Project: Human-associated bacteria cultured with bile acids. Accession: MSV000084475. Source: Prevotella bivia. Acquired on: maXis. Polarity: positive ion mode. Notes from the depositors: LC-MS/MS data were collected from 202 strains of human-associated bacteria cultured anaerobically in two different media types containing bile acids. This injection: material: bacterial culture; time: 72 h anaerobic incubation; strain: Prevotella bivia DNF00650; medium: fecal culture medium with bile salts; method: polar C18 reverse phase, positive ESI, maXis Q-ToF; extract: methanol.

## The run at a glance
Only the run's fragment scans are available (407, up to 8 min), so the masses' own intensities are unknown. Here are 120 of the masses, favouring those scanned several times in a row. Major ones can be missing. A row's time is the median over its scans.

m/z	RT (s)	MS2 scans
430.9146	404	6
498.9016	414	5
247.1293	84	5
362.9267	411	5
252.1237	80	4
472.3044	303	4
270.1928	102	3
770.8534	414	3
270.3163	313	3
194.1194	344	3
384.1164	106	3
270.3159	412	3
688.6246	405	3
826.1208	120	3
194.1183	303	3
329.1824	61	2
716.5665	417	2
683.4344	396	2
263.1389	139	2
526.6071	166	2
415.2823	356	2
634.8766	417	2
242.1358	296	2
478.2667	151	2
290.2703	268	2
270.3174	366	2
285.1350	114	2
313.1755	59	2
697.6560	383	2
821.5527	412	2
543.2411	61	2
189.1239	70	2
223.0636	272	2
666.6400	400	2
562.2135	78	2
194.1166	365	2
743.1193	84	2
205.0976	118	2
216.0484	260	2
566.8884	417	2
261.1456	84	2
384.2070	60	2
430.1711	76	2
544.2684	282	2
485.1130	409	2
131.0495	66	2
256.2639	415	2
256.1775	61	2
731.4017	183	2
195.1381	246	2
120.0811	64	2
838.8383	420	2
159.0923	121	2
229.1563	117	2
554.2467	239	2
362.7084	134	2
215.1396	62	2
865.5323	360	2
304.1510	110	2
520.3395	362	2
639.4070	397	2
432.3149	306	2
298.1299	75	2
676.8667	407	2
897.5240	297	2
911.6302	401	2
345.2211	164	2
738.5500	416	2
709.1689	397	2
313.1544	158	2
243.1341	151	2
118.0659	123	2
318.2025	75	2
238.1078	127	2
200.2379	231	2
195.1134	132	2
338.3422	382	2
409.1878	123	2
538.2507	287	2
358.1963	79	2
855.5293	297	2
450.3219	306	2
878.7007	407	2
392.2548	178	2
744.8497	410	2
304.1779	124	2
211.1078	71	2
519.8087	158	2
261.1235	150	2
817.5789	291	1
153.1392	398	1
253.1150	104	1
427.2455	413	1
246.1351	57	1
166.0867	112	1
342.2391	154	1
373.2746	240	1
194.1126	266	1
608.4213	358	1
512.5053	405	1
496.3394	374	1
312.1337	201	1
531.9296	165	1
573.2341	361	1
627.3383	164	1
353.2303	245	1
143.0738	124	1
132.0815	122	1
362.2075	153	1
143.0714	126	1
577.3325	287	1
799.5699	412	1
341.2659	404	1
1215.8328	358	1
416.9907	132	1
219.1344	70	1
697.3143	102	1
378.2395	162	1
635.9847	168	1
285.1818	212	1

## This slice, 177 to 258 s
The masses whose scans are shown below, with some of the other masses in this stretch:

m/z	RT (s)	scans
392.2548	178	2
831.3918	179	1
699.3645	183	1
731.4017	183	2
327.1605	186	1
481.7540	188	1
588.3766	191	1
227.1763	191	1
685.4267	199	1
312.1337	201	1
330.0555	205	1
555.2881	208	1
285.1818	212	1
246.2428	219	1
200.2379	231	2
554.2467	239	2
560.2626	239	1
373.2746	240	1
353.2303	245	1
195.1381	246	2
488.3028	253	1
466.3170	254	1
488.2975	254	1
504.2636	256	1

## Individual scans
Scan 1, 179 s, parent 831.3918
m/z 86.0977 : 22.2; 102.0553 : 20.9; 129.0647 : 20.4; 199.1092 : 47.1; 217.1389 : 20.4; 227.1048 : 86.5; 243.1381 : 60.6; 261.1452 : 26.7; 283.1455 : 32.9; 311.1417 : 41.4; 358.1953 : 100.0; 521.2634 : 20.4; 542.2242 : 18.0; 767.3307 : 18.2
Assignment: Ion formula probably C43H55N6O11+. Confidence 0.79.
Peak assignments: m/z 102.0553 C4H8NO2+; m/z 199.1092 C12H13N3+•; m/z 227.1048 C11H11N6+; m/z 243.1381 C16H19O2+; m/z 283.1455 C17H19N2O2+; m/z 542.2242 C26H32N5O8+; m/z 767.3307 C42H47N4O10+
Candidates for C43H54N6O11 [M+H]+, with the chance of each: CC(C)CC(NC(=O)C(CCC(=O)O)NC(=O)C1CCCN1C(=O)C(Cc1ccc(O)cc1)NC(=O)C(Cc1ccccc1)NC(=O)C(N)Cc1ccc(O)cc1)C(=O)O (0.23); other (0.77)

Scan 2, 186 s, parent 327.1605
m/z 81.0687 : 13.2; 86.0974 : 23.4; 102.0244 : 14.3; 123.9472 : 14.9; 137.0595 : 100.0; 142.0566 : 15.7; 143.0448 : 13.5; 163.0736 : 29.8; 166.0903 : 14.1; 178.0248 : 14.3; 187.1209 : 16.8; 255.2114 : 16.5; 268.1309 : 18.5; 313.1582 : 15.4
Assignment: Formula: undetermined. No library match.

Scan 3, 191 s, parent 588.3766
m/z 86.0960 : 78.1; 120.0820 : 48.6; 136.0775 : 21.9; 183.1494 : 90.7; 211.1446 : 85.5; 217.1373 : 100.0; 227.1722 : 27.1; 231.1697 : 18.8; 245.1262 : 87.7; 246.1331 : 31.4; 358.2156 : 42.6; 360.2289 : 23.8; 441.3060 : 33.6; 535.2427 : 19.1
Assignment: Ion formula probably C31H50N5O6+. Confidence 0.80.
Peak assignments: m/z 86.0960 C5H12N+; m/z 183.1494 C10H19N2O+; m/z 211.1446 C11H19N2O2+; m/z 231.1697 C11H23N2O3+; m/z 246.1331 C11H20NO5+; m/z 358.2156 C22H30O4+•; m/z 360.2289 C20H30N3O3+; m/z 441.3060 C22H41N4O5+ (loss of C9H9NO)
Candidates for C31H49N5O6 [M+H]+, with the chance of each: CCC(C)C(NC(=O)C1CCCN1C(=O)C(N)Cc1ccccc1)C(=O)NC(CC(C)C)C(=O)NC(C(=O)O)C(C)C (0.07); CCC(C)C(NC(=O)C(NC(=O)C1CCCN1C(=O)C(N)Cc1ccccc1)C(C)CC)C(=O)NC(C(=O)O)C(C)C (0.06); CCC(C)C(NC(=O)C1CCCN1C(=O)C(N)Cc1ccccc1)C(=O)NC(C(=O)NC(CC(C)C)C(=O)O)C(C)C (in silico) (0.05); other (0.82)

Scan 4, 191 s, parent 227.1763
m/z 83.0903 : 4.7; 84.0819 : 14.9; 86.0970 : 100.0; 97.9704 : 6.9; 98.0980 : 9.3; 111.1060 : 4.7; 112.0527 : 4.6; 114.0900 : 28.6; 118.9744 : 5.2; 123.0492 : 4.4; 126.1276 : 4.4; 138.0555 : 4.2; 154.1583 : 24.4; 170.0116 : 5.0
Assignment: Ion formula probably C12H23N2O2+. Confidence 0.87. Likely class: Carboxylic acids and derivatives.
Peak assignments: m/z 86.0970 C5H12N+ (loss of C7H11NO2); m/z 126.1276 C8H16N+ (loss of C4H7NO2); m/z 154.1583 C10H20N+ (loss of C2H3NO2)

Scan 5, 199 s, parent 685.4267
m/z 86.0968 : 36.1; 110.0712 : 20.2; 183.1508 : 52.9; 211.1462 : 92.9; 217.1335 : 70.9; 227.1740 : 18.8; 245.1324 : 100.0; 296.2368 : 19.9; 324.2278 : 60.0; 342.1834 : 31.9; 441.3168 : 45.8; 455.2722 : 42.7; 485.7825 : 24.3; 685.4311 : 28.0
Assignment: Ion formula probably C36H57N6O7+. Confidence 0.56.
Peak assignments: m/z 86.0968 C5H12N+; m/z 110.0712 C5H8N3+; m/z 217.1335 C13H17N2O+; m/z 245.1324 C19H17+; m/z 296.2368 C21H30N+; m/z 324.2278 C17H30N3O3+; m/z 455.2722 C21H37N5O6+•; m/z 685.4311 precursor
Candidates for C36H56N6O7 [M+H]+, with the chance of each: CCC(C)C(NC(=O)C(NC(=O)C1CCCN1C(=O)C(Cc1ccccc1)NC(=O)C1CCCN1)C(C)CC)C(=O)NC(C(=O)O)C(C)C (0.21); CCC(C)C(N)C(=O)N1CCCC1C(=O)NC(Cc1ccccc1)C(=O)N1CCCC1C(=O)NC(CC(C)C)C(=O)NC(C(=O)O)C(C)C (in silico) (0.03); other (0.76)

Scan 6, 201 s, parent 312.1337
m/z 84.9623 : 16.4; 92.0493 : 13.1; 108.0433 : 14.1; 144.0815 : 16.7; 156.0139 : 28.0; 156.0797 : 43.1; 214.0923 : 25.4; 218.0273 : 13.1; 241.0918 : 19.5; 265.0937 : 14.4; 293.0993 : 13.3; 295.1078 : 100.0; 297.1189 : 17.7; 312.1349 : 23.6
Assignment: Ion formula probably C17H18N3O3+.

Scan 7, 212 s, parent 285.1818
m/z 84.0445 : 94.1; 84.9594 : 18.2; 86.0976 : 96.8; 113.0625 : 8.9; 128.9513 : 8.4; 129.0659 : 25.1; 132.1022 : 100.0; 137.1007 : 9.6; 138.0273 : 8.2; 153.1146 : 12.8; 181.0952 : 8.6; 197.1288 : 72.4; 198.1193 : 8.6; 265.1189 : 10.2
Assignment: Ion formula probably C14H25N2O4+. Confidence 0.54. Likely class: Carboxylic acids and derivatives.
Peak assignments: m/z 84.0445 C4H6NO+; m/z 129.0659 C5H9N2O2+ (loss of C9H16O2); m/z 132.1022 C6H14NO2+ (loss of C8H11NO2); m/z 197.1288 C10H17N2O2+ (loss of C4H8O2)

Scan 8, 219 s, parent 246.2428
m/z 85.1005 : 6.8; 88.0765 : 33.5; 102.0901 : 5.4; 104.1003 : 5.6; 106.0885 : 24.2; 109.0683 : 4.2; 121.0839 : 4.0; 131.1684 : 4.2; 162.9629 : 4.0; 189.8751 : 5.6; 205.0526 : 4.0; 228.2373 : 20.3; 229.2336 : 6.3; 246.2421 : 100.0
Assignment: Ion formula C14H32NO2+; adduct and structure open.

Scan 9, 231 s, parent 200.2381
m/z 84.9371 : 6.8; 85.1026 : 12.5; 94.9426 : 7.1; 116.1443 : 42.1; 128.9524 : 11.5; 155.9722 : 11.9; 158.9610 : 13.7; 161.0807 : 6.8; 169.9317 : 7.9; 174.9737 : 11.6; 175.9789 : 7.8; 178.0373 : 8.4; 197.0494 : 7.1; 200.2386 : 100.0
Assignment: Ion formula C13H30N+; adduct and structure open. A better scan would help confirm this.

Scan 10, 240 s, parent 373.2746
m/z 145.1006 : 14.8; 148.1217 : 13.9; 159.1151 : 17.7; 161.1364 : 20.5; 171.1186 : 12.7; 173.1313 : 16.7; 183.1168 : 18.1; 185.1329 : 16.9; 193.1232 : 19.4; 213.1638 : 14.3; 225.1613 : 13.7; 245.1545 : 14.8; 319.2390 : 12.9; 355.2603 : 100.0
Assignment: Ion formula C24H37O3+; adduct and structure open.

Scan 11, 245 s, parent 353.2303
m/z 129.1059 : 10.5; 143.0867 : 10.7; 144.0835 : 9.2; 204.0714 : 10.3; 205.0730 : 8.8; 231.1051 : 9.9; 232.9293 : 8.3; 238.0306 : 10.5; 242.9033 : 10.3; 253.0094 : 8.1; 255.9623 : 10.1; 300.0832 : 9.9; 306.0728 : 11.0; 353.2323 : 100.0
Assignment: Ion formula probably C20H33O5+. A better scan would help confirm this.

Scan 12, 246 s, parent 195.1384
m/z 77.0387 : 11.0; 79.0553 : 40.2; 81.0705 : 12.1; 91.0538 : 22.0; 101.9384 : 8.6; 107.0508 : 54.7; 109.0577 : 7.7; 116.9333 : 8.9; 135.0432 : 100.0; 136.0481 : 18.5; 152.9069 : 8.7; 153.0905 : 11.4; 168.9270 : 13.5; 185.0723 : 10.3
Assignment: Ion formula probably C12H19O2+. Much of the strong signal is not assigned to this ion.

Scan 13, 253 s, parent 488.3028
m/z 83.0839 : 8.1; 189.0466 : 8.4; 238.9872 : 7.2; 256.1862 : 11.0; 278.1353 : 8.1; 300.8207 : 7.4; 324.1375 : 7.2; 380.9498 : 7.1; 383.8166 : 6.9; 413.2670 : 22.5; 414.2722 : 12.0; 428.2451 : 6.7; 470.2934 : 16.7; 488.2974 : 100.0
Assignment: Ion formula probably C28H42NO6+. A better scan would help confirm this.

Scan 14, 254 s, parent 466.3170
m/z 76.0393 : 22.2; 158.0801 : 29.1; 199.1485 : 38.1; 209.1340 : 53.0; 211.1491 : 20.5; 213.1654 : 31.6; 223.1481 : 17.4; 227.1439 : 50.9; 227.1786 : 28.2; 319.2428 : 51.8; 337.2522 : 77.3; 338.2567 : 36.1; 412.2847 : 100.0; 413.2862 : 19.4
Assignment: [M+H]+ of C26H43NO6, probably glycocholic acid, CC(CCC(=O)NCC(=O)O)C1CCC2C3C(O)CC4CC(O)CCC4(C)C3CC(O)C12C. Confidence 0.87. Likely class: Steroids and steroid derivatives.
Peak assignments: m/z 76.0393 C2H6NO2+; m/z 199.1485 C15H19+; m/z 211.1491 C16H19+; m/z 223.1481 C17H19+; m/z 227.1439 C16H19O+; m/z 227.1786 C17H23+; m/z 319.2428 C24H31+; m/z 337.2522 C24H33O+; m/z 412.2847 C26H38NO3+ (loss of 3 H2O)
Candidates for C26H43NO6 [M+H]+, with the chance of each: glycocholic acid, CC(CCC(=O)NCC(=O)O)C1CCC2C3C(O)CC4CC(O)CCC4(C)C3CC(O)C12C (0.87); other (0.13)

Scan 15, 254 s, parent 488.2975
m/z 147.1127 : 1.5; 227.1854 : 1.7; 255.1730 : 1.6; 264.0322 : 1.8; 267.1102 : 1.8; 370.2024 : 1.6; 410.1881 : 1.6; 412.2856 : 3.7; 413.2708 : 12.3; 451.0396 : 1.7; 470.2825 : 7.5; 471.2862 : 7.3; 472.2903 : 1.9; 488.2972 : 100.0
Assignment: Comes out with scan 14, and the two masses fit one molecule, C26H43NO6, as [M+H]+ there and [M+Na]+ here. Likely glycocholic acid, CC(CCC(=O)NCC(=O)O)C1CCC2C3C(O)CC4CC(O)CCC4(C)C3CC(O)C12C or a close isomer (C26H43NO6, [M+Na]+).

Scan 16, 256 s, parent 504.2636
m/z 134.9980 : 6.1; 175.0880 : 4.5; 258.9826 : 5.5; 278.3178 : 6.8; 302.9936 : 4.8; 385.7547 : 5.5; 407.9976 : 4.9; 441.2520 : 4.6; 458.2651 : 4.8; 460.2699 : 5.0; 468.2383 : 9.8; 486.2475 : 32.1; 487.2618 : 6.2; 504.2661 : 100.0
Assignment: Formula: undetermined. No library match.

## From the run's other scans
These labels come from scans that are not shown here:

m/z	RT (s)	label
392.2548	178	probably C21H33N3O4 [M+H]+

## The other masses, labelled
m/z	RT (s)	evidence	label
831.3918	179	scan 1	tentatively C43H55N6O11+
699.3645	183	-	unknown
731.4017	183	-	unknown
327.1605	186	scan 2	unknown
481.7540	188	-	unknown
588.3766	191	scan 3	tentatively C31H50N5O6+
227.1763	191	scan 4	tentatively C12H23N2O2+
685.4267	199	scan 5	tentatively C36H57N6O7+
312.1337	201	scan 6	tentatively C17H18N3O3+
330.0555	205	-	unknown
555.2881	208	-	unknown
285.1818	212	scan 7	tentatively C14H25N2O4+
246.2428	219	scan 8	probably C14H32NO2+
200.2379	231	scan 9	probably C13H30N+
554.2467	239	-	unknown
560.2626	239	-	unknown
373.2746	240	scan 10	probably C24H37O3+
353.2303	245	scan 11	tentatively C20H33O5+
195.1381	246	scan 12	tentatively C12H19O2+ (the spectrum may be mixed)
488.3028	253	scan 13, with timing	tentatively C28H42NO6+, though it may just be [M+Na]+ of the molecule that gives 466.3170 (likely glycocholic acid)
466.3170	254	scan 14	likely glycocholic acid, C26H43NO6 [M+H]+
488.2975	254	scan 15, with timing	probably [M+Na]+ of the molecule that gives 466.3170 (likely glycocholic acid)
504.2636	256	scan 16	unknown

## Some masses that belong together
- At 254 s, 2 masses probably come from one molecule, likely glycocholic acid (C26H43NO6): 466.3170 [M+H]+ and 488.2975 [M+Na]+.